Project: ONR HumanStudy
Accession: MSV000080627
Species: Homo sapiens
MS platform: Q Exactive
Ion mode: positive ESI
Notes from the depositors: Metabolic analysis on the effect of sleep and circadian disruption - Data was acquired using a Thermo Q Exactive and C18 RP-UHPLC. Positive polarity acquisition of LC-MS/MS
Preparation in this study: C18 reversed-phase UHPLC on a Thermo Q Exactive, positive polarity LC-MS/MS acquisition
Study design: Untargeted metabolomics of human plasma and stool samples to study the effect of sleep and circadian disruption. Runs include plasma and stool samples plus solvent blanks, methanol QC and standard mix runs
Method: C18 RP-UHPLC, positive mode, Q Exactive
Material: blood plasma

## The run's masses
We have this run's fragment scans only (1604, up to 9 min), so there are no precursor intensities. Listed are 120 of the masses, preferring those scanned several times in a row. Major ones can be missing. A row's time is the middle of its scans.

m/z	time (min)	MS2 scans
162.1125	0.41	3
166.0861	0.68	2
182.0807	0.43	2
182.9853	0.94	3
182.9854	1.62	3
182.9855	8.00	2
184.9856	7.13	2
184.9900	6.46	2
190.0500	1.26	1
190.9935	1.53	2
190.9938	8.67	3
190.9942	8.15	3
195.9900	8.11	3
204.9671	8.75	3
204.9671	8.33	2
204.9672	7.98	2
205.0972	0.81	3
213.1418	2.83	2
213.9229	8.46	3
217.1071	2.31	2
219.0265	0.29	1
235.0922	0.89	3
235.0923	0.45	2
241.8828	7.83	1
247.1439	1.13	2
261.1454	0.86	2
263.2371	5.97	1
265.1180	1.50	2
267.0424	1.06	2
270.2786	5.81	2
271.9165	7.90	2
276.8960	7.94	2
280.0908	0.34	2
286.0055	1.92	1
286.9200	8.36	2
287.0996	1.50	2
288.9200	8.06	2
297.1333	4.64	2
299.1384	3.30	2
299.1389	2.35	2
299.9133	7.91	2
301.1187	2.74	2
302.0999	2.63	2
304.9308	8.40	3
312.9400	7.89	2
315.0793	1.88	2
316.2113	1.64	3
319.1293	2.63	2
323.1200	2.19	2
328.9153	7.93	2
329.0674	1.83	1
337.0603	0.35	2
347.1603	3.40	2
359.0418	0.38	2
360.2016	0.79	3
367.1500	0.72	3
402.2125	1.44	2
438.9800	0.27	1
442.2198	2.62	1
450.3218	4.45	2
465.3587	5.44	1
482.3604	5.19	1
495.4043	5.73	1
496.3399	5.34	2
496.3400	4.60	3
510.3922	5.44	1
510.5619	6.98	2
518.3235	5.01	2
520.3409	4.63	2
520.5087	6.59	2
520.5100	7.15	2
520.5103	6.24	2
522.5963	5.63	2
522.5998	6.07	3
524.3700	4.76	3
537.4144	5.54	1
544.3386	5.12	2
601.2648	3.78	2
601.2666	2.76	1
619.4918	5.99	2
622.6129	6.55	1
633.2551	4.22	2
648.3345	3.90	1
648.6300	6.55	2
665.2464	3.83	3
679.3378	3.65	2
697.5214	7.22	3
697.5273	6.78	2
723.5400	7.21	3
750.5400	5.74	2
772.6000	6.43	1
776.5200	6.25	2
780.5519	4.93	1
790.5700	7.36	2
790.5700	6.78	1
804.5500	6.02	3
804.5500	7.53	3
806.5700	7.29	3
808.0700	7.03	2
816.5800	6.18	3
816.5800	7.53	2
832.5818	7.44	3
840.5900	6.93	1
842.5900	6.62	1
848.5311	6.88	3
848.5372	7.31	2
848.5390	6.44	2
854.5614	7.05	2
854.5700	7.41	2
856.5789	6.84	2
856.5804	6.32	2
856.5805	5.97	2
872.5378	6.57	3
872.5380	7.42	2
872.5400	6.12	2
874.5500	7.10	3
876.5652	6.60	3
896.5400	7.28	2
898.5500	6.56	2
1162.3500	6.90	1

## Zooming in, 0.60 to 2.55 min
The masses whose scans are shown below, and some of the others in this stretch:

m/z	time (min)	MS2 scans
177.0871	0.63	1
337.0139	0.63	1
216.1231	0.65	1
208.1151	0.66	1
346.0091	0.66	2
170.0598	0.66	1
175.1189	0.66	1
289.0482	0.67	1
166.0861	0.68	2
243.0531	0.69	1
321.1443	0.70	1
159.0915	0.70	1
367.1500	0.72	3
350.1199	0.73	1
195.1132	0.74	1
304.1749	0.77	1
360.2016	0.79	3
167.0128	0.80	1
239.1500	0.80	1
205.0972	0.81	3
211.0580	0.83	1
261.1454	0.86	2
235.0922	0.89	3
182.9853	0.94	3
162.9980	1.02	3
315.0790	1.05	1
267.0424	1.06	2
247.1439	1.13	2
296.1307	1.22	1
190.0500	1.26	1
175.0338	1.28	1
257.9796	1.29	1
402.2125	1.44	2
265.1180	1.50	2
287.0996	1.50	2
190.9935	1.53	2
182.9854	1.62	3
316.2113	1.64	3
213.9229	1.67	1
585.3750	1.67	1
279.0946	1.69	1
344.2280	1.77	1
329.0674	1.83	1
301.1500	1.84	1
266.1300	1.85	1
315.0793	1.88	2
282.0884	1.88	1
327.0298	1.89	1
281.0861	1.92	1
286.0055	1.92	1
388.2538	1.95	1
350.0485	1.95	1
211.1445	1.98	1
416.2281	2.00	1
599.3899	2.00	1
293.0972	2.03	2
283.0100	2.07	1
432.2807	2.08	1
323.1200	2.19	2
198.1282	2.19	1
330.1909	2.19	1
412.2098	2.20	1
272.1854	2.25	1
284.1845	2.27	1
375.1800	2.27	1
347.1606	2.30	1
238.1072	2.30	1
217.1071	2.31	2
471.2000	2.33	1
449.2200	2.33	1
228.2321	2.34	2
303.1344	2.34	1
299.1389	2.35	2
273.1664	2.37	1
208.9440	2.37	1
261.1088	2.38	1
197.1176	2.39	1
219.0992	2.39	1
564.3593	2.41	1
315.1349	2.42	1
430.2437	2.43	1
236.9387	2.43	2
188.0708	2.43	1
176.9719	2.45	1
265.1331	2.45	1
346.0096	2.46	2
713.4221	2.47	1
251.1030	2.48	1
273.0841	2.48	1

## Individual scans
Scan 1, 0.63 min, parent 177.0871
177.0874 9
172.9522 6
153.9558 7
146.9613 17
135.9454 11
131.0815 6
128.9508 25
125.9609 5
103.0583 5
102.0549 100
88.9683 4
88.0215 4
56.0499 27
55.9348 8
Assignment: Tentatively Ethylenediaminediacetic acid, O=C(O)CNCCNCC(=O)O (C6H12N2O4, [M+H]+). Class: Carboxylic acids and derivatives.
Possible structures for C6H12N2O4 [M+H]+ (probability): Ethylenediaminediacetic acid, O=C(O)CNCCNCC(=O)O: 0.69 | 2-amino-4-(2-aminoacetyl)oxybutanoic acid, NCC(=O)OCCC(N)C(=O)O: 0.05 | something else: 0.26
Peaks: 56.0499 = C3H6N+ (loss of C3H7NO4) | 102.0549 = C4H8NO2+ (loss of C2H5NO2) | 131.0815 = C5H11N2O2+ (loss of CH2O2) | 177.0874 = C6H13N2O4+ precursor

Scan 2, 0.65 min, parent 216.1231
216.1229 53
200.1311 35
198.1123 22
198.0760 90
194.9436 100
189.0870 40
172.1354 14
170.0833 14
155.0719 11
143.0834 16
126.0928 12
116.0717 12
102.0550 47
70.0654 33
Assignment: Best ion formula, uncertain: C10H18NO4+. Another ion of the same compound would help confirm this. Much of the strong signal is not assigned to this ion.

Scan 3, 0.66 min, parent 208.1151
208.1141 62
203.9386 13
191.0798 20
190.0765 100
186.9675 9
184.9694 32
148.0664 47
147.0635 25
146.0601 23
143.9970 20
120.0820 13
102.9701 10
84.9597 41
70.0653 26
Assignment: Low-mass fragments fit 70.0653 C4H8N+.

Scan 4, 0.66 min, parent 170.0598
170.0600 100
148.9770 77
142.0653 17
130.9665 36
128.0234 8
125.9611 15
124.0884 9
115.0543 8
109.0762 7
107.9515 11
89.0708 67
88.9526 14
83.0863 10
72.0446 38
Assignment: Best ion formula, uncertain: C11H8NO+. Much of the strong signal is not assigned to this ion.

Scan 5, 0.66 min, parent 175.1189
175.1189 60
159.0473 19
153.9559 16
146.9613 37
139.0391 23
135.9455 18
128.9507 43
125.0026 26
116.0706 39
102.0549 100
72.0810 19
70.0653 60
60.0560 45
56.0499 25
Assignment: [M+H]+ of C6H14N4O2; a weak lead is Arginine, NC(N)=NCCCC(N)C(=O)O or something close to it.
Possible structures for C6H14N4O2 [M+H]+ (probability): Arginine, NC(N)=NCCCC(N)C(=O)O: 0.33 | something else: 0.67
Peaks: 56.0499 = C3H6N+ (loss of C3H9N3O2) | 70.0653 = C4H8N+ (loss of C2H7N3O2) | 72.0810 = C4H10N+ (loss of C2H5N3O2) | 102.0549 = C4H8NO2+ (loss of C2H7N3) | 116.0706 = C5H10NO2+ (loss of CH5N3) | 175.1189 = C6H15N4O2+ precursor

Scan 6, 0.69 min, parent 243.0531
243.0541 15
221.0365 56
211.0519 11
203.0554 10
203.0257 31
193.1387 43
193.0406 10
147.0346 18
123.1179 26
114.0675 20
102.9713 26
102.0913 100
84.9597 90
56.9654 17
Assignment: No annotation.

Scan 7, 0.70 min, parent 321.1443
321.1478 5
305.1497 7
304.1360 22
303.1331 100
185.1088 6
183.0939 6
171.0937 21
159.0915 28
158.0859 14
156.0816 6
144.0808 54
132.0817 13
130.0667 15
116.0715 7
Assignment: Neutral losses: H2O to 303.1331, C6H10O5 to 159.0915. Low-mass fragments fit 159.0915 C10H11N2+, 156.0816 C11H10N+, 144.0808 C10H10N+, 132.0817 C9H10N+, 116.0715 C5H10NO2+.

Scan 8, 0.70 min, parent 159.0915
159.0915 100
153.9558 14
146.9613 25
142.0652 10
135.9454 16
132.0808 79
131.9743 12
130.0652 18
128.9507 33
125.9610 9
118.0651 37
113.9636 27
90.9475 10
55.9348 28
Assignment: The ion is C10H11N2+.

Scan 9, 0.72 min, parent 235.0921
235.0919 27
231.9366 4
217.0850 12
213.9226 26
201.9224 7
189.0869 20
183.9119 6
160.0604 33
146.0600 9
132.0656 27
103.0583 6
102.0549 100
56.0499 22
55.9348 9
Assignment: [M+H]+ of C8H14N2O6, probably Ethylenediaminetriacetic acid, O=C(O)CNCCN(CC(=O)O)CC(=O)O. Class: Carboxylic acids and derivatives.
Possible structures for C8H14N2O6 [M+H]+ (probability): Ethylenediaminetriacetic acid, O=C(O)CNCCN(CC(=O)O)CC(=O)O: 0.71 | something else: 0.29
Peaks: 56.0499 = C3H6N+ (loss of C5H9NO6) | 102.0549 = C4H8NO2+ from *CCNCC(=O)O | 132.0656 = C5H10NO3+ (loss of C3H5NO3) | 160.0604 = C6H10NO4+ from *CCN(CC(=O)O)CC(=O)O | 189.0869 = C7H13N2O4+ (loss of CH2O2) | 235.0919 = C8H15N2O6+ precursor

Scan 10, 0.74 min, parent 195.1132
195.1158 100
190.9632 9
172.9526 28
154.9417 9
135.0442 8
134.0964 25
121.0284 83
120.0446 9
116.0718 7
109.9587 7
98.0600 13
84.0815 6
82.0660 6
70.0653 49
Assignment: Low-mass fragments fit 134.0964 C9H12N+, 84.0815 C5H10N+, 82.0660 C5H8N+, 70.0653 C4H8N+.

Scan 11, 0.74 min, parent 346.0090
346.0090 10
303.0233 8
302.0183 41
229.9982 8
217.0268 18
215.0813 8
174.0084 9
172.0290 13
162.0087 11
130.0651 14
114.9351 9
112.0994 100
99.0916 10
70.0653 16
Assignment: Neutral losses: CO2 to 302.0183. Low-mass fragments fit 130.0651 C9H8N+, 99.0916 C5H11N2+, 70.0653 C4H8N+.

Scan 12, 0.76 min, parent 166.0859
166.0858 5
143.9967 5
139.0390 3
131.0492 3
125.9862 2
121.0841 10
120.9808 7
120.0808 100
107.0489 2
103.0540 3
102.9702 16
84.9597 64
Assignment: [M+H]+ of C9H11NO2, probably Phenylalanine, NC(Cc1ccccc1)C(=O)O. A better scan would help confirm this.
Possible structures for C9H11NO2 [M+H]+ (probability): Phenylalanine, NC(Cc1ccccc1)C(=O)O: 0.80 | something else: 0.20
Peaks: 120.0808 = C8H10N+ phenylalanine immonium | 166.0858 = C9H12NO2+ precursor

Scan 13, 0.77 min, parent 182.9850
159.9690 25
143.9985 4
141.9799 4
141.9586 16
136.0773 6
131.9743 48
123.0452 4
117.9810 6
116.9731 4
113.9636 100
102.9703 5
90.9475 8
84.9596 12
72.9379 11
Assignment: Reads as inorganic or metal-containing ion.

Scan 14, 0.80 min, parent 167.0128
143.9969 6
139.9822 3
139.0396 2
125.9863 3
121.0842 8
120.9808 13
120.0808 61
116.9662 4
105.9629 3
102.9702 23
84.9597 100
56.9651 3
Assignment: Likely calcium adduct ion: CaC5H7N2O2+.

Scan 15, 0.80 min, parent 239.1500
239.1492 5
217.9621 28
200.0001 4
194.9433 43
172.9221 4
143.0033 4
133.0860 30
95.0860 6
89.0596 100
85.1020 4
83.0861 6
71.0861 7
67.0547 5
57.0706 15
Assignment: [M+H]+ of C10H22O6, probably pentaethylene glycol, OCCOCCOCCOCCOCCO. Class: Organooxygen compounds.
Possible structures for C10H22O6 [M+H]+ (probability): pentaethylene glycol, OCCOCCOCCOCCOCCO: 0.75 | something else: 0.25
Peaks: 57.0706 = C4H9+ (loss of C6H14O6) | 67.0547 = C5H7+ | 71.0861 = C5H11+ (loss of C5H12O6) | 83.0861 = C6H11+ | 85.1020 = C6H13+ (loss of C4H10O6) | 89.0596 = C4H9O2+ from *CCOCCO | 95.0860 = C7H11+ | 133.0860 = C6H13O3+ from *CCOCCOCCO | 239.1492 = C10H23O6+ precursor

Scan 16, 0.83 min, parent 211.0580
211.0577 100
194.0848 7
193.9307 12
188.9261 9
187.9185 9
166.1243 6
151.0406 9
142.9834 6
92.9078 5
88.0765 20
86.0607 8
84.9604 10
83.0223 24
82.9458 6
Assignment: Unknown.

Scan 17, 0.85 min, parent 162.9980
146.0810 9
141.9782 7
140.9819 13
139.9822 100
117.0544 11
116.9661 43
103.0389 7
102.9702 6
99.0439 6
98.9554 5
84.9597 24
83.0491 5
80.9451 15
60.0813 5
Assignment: Reads as inorganic or metal-containing ion. A better scan would help confirm this.

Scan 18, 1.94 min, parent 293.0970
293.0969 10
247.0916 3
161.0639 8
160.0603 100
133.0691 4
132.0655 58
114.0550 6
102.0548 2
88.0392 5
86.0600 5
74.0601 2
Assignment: C10H16N2O8, seen as [M+H]+. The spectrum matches EDTA, O=C(O)CN(CCN(CC(=O)O)CC(=O)O)CC(=O)O (MSI level 2). Compound class: Organic acids and derivatives / Carboxylic acids and derivatives.
Peaks: 74.0601 = C3H8NO+ | 86.0600 = C4H8NO+ | 88.0392 = C3H6NO2+ | 102.0548 = C4H8NO2+ (loss of C6H9NO6) | 114.0550 = C5H8NO2+ (loss of C5H9NO6) | 132.0655 = C5H10NO3+ (loss of C5H7NO5) | 160.0603 = C6H10NO4+ from *CCN(CC(=O)O)CC(=O)O | 247.0916 = C9H15N2O6+ (loss of CH2O2) | 293.0969 = C10H17N2O8+ precursor

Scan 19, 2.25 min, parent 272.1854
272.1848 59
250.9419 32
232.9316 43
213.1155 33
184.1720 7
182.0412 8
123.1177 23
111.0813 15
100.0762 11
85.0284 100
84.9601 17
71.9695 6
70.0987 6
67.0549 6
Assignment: The ion is C14H26NO4+. Class: Fatty Acyls.
Peaks: 67.0549 = C5H7+ | 85.0284 = C4H5O2+ (loss of C10H21NO2) | 100.0762 = C5H10NO+ (loss of C9H16O3) | 111.0813 = C7H11O+ (loss of C7H15NO3) | 123.1177 = C9H15+ (loss of C5H11NO4) | 272.1848 = C14H26NO4+ precursor

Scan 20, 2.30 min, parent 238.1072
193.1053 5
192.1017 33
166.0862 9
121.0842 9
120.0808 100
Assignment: Tentatively N-lactoyl-phenylalanine, CC(O)C(=O)NC(Cc1ccccc1)C(=O)O (C12H15NO4, [M+H]+). Class: Carboxylic acids and derivatives.
Possible structures for C12H15NO4 [M+H]+ (probability): N-lactoyl-phenylalanine, CC(O)C(=O)NC(Cc1ccccc1)C(=O)O: 0.60 | 3-hydroxypropionyl phenylalanine, O=C(CCO)NC(Cc1ccccc1)C(=O)O: 0.07 | something else: 0.33
Peaks: 120.0808 = C8H10N+ (loss of C4H6O4) | 166.0862 = C9H12NO2+ (loss of C3H4O2) | 192.1017 = C11H14NO2+ (loss of CH2O2)

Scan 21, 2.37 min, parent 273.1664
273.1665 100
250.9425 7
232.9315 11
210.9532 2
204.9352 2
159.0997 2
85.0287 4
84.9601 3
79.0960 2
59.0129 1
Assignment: Reads as inorganic or metal-containing ion.

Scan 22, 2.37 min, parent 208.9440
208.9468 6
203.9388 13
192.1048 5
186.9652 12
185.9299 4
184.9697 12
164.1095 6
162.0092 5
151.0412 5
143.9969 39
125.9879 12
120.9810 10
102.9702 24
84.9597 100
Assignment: Reads as inorganic or metal-containing ion.

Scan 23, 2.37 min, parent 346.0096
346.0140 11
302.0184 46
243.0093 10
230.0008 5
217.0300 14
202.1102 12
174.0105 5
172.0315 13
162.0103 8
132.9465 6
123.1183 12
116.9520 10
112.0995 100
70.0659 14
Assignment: Reads as metal adduct ion.

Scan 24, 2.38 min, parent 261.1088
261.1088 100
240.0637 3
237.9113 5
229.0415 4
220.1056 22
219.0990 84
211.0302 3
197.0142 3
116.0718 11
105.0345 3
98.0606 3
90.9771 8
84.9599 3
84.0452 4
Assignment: Neutral losses: C2H2O to 219.0990.

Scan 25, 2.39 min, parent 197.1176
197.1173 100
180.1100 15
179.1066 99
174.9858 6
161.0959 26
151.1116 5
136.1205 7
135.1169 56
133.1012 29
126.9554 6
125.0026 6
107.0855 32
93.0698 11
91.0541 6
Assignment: C11H16O3, seen as [M+H]+. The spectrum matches Loliolide, CC1(C)CC(O)CC2(C)OC(=O)C=C12 (MSI level 2). Regioisomers cannot be ruled out by MS2. Compound class: Organoheterocyclic compounds / Benzofurans.
Peaks: 91.0541 = C7H7+ (loss of C4H10O3) | 93.0698 = C7H9+ (loss of C4H8O3) | 107.0855 = C8H11+ (loss of C3H6O3) | 133.1012 = C10H13+ (loss of CH2O2 + H2O) | 135.1169 = C10H15+ (loss of CH2O3) | 151.1116 = C10H15O+ (loss of CH2O2) | 161.0959 = C11H13O+ (loss of 2 H2O) | 179.1066 = C11H15O2+ (loss of H2O) | 197.1173 = C11H17O3+ precursor

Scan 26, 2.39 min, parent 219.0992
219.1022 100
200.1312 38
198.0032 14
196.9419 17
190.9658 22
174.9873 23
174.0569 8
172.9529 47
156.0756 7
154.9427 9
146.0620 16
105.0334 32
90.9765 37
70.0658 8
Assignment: Elutes with scan 25, and the two masses fit one molecule, C11H16O3, as [M+H]+ there and [M+Na]+ here. Without that clue: Low-mass fragments fit 70.0658 C4H8N+.

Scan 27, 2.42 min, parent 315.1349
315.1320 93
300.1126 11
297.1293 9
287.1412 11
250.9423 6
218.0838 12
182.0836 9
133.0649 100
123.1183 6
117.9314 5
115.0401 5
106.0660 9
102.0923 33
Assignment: Neutral losses: CO to 287.1412. Low-mass fragments fit 106.0660 C7H8N+.

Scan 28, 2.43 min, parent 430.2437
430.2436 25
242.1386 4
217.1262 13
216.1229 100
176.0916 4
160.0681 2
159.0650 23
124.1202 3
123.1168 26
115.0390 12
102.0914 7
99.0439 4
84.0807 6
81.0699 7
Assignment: [M+H]+ of C21H35NO8, probably COC(=O)CCC(=O)OCCN1C(C)(C)CC(OC(=O)CCC(=O)OC)CC1(C)C. Class: Carboxylic acids and derivatives.
Possible structures for C21H35NO8 [M+H]+ (probability): COC(=O)CCC(=O)OCCN1C(C)(C)CC(OC(=O)CCC(=O)OC)CC1(C)C: 0.78 | something else: 0.22
Peaks: 81.0699 = C6H9+ | 84.0807 = C5H10N+ tetrahydropyridinium (piperidine type) | 99.0439 = C5H7O2+ | 102.0914 = C5H12NO+ | 115.0390 = C5H7O3+ from *C(=O)CCC(=O)OC | 123.1168 = C9H15+ | 159.0650 = C7H11O4+ from *CCOC(=O)CCC(=O)OC | 216.1229 = C10H18NO4+ | 430.2436 = C21H36NO8+ precursor

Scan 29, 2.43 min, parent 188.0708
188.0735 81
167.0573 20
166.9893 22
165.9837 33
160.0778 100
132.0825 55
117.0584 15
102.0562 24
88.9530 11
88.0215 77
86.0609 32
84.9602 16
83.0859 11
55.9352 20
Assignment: Low-mass fragments fit 86.0609 C4H8NO+.

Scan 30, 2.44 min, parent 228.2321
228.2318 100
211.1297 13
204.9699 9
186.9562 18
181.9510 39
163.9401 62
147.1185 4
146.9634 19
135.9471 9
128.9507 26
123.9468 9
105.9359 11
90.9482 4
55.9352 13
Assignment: Reads as inorganic or metal-containing ion.

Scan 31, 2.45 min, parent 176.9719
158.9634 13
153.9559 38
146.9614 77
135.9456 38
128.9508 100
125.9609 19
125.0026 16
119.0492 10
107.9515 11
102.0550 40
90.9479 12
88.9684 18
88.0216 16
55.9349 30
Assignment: Reads as inorganic or metal-containing ion.

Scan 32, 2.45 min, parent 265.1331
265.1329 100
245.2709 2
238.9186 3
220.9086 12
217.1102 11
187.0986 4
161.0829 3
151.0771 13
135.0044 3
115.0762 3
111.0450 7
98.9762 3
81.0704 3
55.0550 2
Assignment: Best ion formula, uncertain: C17H17N2O+. Another ion of the same compound would help confirm this.

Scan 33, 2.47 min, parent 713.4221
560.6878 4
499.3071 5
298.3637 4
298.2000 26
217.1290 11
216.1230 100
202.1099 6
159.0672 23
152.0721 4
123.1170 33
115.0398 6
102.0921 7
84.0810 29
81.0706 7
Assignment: Best ion formula, uncertain: C36H61N2O12+.
Peaks: 81.0706 = C6H9+ | 84.0810 = C5H10N+ | 102.0921 = C5H12NO+ | 115.0398 = C5H7O3+ | 123.1170 = C9H15+ | 159.0672 = C10H9NO+• | 216.1230 = C10H18NO4+ | 298.2000 = C16H28NO4+

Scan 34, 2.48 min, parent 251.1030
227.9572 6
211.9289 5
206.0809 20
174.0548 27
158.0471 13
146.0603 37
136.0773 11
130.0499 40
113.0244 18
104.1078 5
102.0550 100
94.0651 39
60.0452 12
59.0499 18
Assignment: [M+H]+ of C12H14N2O4; a weak lead is methyl 4-(2-aminophenyl)-2-formamido-4-oxobutanoate, COC(=O)C(CC(=O)c1ccccc1N)NC=O or something close to it. Class: Carboxylic acids and derivatives.
Possible structures for C12H14N2O4 [M+H]+ (probability): methyl 4-(2-aminophenyl)-2-formamido-4-oxobutanoate, COC(=O)C(CC(=O)c1ccccc1N)NC=O: 0.34 | something else: 0.66
Peaks: 59.0499 = C3H7O+ (loss of C9H8N2O3) | 60.0452 = C2H6NO+ (loss of C10H9NO3) | 94.0651 = C6H8N+ (loss of C6H7NO4) | 102.0550 = C4H8NO2+ (loss of C8H7NO2) | 130.0499 = C5H8NO3+ (loss of C7H7NO) | 146.0603 = C9H8NO+ (loss of C3H7NO3) | 158.0471 = C9H6N2O+• | 174.0548 = C10H8NO2+ (loss of C2H7NO2) | 206.0809 = C11H12NO3+ (loss of CH3NO)

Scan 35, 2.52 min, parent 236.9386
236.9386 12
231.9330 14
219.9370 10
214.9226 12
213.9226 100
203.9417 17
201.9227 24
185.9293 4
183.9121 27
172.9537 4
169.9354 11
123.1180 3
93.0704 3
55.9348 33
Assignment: Reads as inorganic or metal-containing ion.

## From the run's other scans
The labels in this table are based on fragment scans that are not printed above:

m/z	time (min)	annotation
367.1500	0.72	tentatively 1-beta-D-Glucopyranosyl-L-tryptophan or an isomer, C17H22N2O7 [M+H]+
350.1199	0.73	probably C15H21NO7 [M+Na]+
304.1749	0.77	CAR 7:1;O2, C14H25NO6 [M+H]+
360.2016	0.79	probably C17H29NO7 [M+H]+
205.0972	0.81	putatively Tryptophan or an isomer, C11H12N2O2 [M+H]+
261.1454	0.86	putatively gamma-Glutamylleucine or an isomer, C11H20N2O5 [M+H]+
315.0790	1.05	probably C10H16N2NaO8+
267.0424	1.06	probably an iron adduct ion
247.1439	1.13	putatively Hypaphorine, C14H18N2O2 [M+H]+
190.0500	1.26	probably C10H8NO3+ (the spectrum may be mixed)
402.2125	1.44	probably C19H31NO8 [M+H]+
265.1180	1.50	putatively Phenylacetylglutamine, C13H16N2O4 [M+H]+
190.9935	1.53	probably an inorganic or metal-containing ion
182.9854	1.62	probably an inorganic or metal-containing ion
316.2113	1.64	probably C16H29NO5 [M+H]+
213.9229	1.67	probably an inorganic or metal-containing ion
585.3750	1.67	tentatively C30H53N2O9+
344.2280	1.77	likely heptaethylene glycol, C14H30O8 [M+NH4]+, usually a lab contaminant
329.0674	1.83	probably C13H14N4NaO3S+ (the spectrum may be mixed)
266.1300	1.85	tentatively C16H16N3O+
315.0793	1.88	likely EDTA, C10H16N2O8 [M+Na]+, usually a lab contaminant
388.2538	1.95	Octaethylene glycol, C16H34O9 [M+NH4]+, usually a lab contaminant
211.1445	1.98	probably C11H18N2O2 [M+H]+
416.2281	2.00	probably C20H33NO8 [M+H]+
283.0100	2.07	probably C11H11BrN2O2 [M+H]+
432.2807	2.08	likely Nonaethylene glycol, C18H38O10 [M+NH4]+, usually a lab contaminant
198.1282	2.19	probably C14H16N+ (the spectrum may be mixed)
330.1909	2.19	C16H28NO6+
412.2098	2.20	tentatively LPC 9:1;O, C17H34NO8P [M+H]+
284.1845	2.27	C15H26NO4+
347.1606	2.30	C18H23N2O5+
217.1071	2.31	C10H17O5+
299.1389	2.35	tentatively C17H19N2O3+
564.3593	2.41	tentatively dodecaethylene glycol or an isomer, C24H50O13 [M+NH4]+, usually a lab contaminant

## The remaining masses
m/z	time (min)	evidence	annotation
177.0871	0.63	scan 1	tentatively Ethylenediaminediacetic acid, C6H12N2O4 [M+H]+
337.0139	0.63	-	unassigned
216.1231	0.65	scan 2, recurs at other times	tentatively C10H18NO4+ (the spectrum may be mixed) (perhaps background, or a peak's tail)
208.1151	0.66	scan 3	unassigned
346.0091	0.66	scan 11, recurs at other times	unassigned (perhaps background, or a peak's tail)
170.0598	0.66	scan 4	tentatively C11H8NO+ (the spectrum may be mixed)
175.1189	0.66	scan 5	tentatively Arginine or an isomer, C6H14N4O2 [M+H]+
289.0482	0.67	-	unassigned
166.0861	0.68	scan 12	likely Phenylalanine, C9H11NO2 [M+H]+
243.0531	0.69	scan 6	unassigned
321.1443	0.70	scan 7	unassigned
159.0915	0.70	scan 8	probably C10H11N2+
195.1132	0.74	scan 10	unassigned
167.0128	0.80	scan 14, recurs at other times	probably a calcium adduct ion (perhaps background, or a peak's tail)
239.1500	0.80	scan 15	likely pentaethylene glycol, C10H22O6 [M+H]+, usually a lab contaminant
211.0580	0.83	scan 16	unassigned
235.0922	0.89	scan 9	likely Ethylenediaminetriacetic acid, C8H14N2O6 [M+H]+
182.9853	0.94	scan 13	probably an inorganic or metal-containing ion
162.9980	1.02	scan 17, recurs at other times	probably an inorganic or metal-containing ion (perhaps background, or a peak's tail)
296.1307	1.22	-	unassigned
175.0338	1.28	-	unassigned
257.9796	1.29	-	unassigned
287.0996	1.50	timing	probably [M+Na]+ of the molecule that gives 265.1180 (putatively Phenylacetylglutamine)
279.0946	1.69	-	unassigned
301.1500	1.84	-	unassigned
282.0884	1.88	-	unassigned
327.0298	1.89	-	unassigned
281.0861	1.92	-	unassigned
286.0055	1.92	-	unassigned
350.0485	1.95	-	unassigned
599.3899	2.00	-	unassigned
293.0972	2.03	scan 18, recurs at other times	putatively EDTA, C10H16N2O8 [M+H]+, usually a lab contaminant (perhaps background, or a peak's tail)
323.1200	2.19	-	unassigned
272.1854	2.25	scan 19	C14H26NO4+
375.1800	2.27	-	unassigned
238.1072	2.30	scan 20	tentatively N-lactoyl-phenylalanine, C12H15NO4 [M+H]+
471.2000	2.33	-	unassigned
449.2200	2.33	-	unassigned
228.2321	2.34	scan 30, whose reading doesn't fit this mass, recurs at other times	unassigned (perhaps background, or a peak's tail)
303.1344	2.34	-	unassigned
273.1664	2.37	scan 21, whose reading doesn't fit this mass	unassigned
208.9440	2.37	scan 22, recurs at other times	probably an inorganic or metal-containing ion (perhaps background, or a peak's tail)
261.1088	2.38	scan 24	unassigned
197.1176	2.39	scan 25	putatively Loliolide, C11H16O3 [M+H]+
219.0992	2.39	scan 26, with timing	probably [M+Na]+ of the molecule that gives 197.1176 (putatively Loliolide)
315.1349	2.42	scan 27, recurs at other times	unassigned (perhaps background, or a peak's tail)
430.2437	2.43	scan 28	likely COC(=O)CCC(=O)OCCN1C(C)(C)CC(OC(=O)CCC(=O)OC)CC1(C)C, C21H35NO8 [M+H]+, usually a lab contaminant
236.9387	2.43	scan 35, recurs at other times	probably an inorganic or metal-containing ion (perhaps background, or a peak's tail)
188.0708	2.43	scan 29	unassigned
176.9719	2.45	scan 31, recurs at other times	probably an inorganic or metal-containing ion (perhaps background, or a peak's tail)
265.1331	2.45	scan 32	tentatively C17H17N2O+
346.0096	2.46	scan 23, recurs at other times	probably a metal adduct ion (perhaps background, or a peak's tail)
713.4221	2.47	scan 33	tentatively C36H61N2O12+
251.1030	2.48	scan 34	tentatively methyl 4-(2-aminophenyl)-2-formamido-4-oxobutanoate or an isomer, C12H14N2O4 [M+H]+
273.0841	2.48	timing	probably [M+Na]+ of the molecule that gives 251.1030 (C12H14N2O4)

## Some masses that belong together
- At 1.50 min, 2 masses probably come from one molecule, putatively Phenylacetylglutamine (C13H16N2O4): 265.1180 [M+H]+ and 287.0996 [M+Na]+.
- At 2.39 min, 2 masses probably come from one molecule, putatively Loliolide (C11H16O3): 197.1176 [M+H]+ and 219.0992 [M+Na]+.
- At 2.48 min, 2 masses probably come from one molecule, tentatively methyl 4-(2-aminophenyl)-2-formamido-4-oxobutanoate or an isomer (C12H14N2O4): 251.1030 [M+H]+ and 273.0841 [M+Na]+.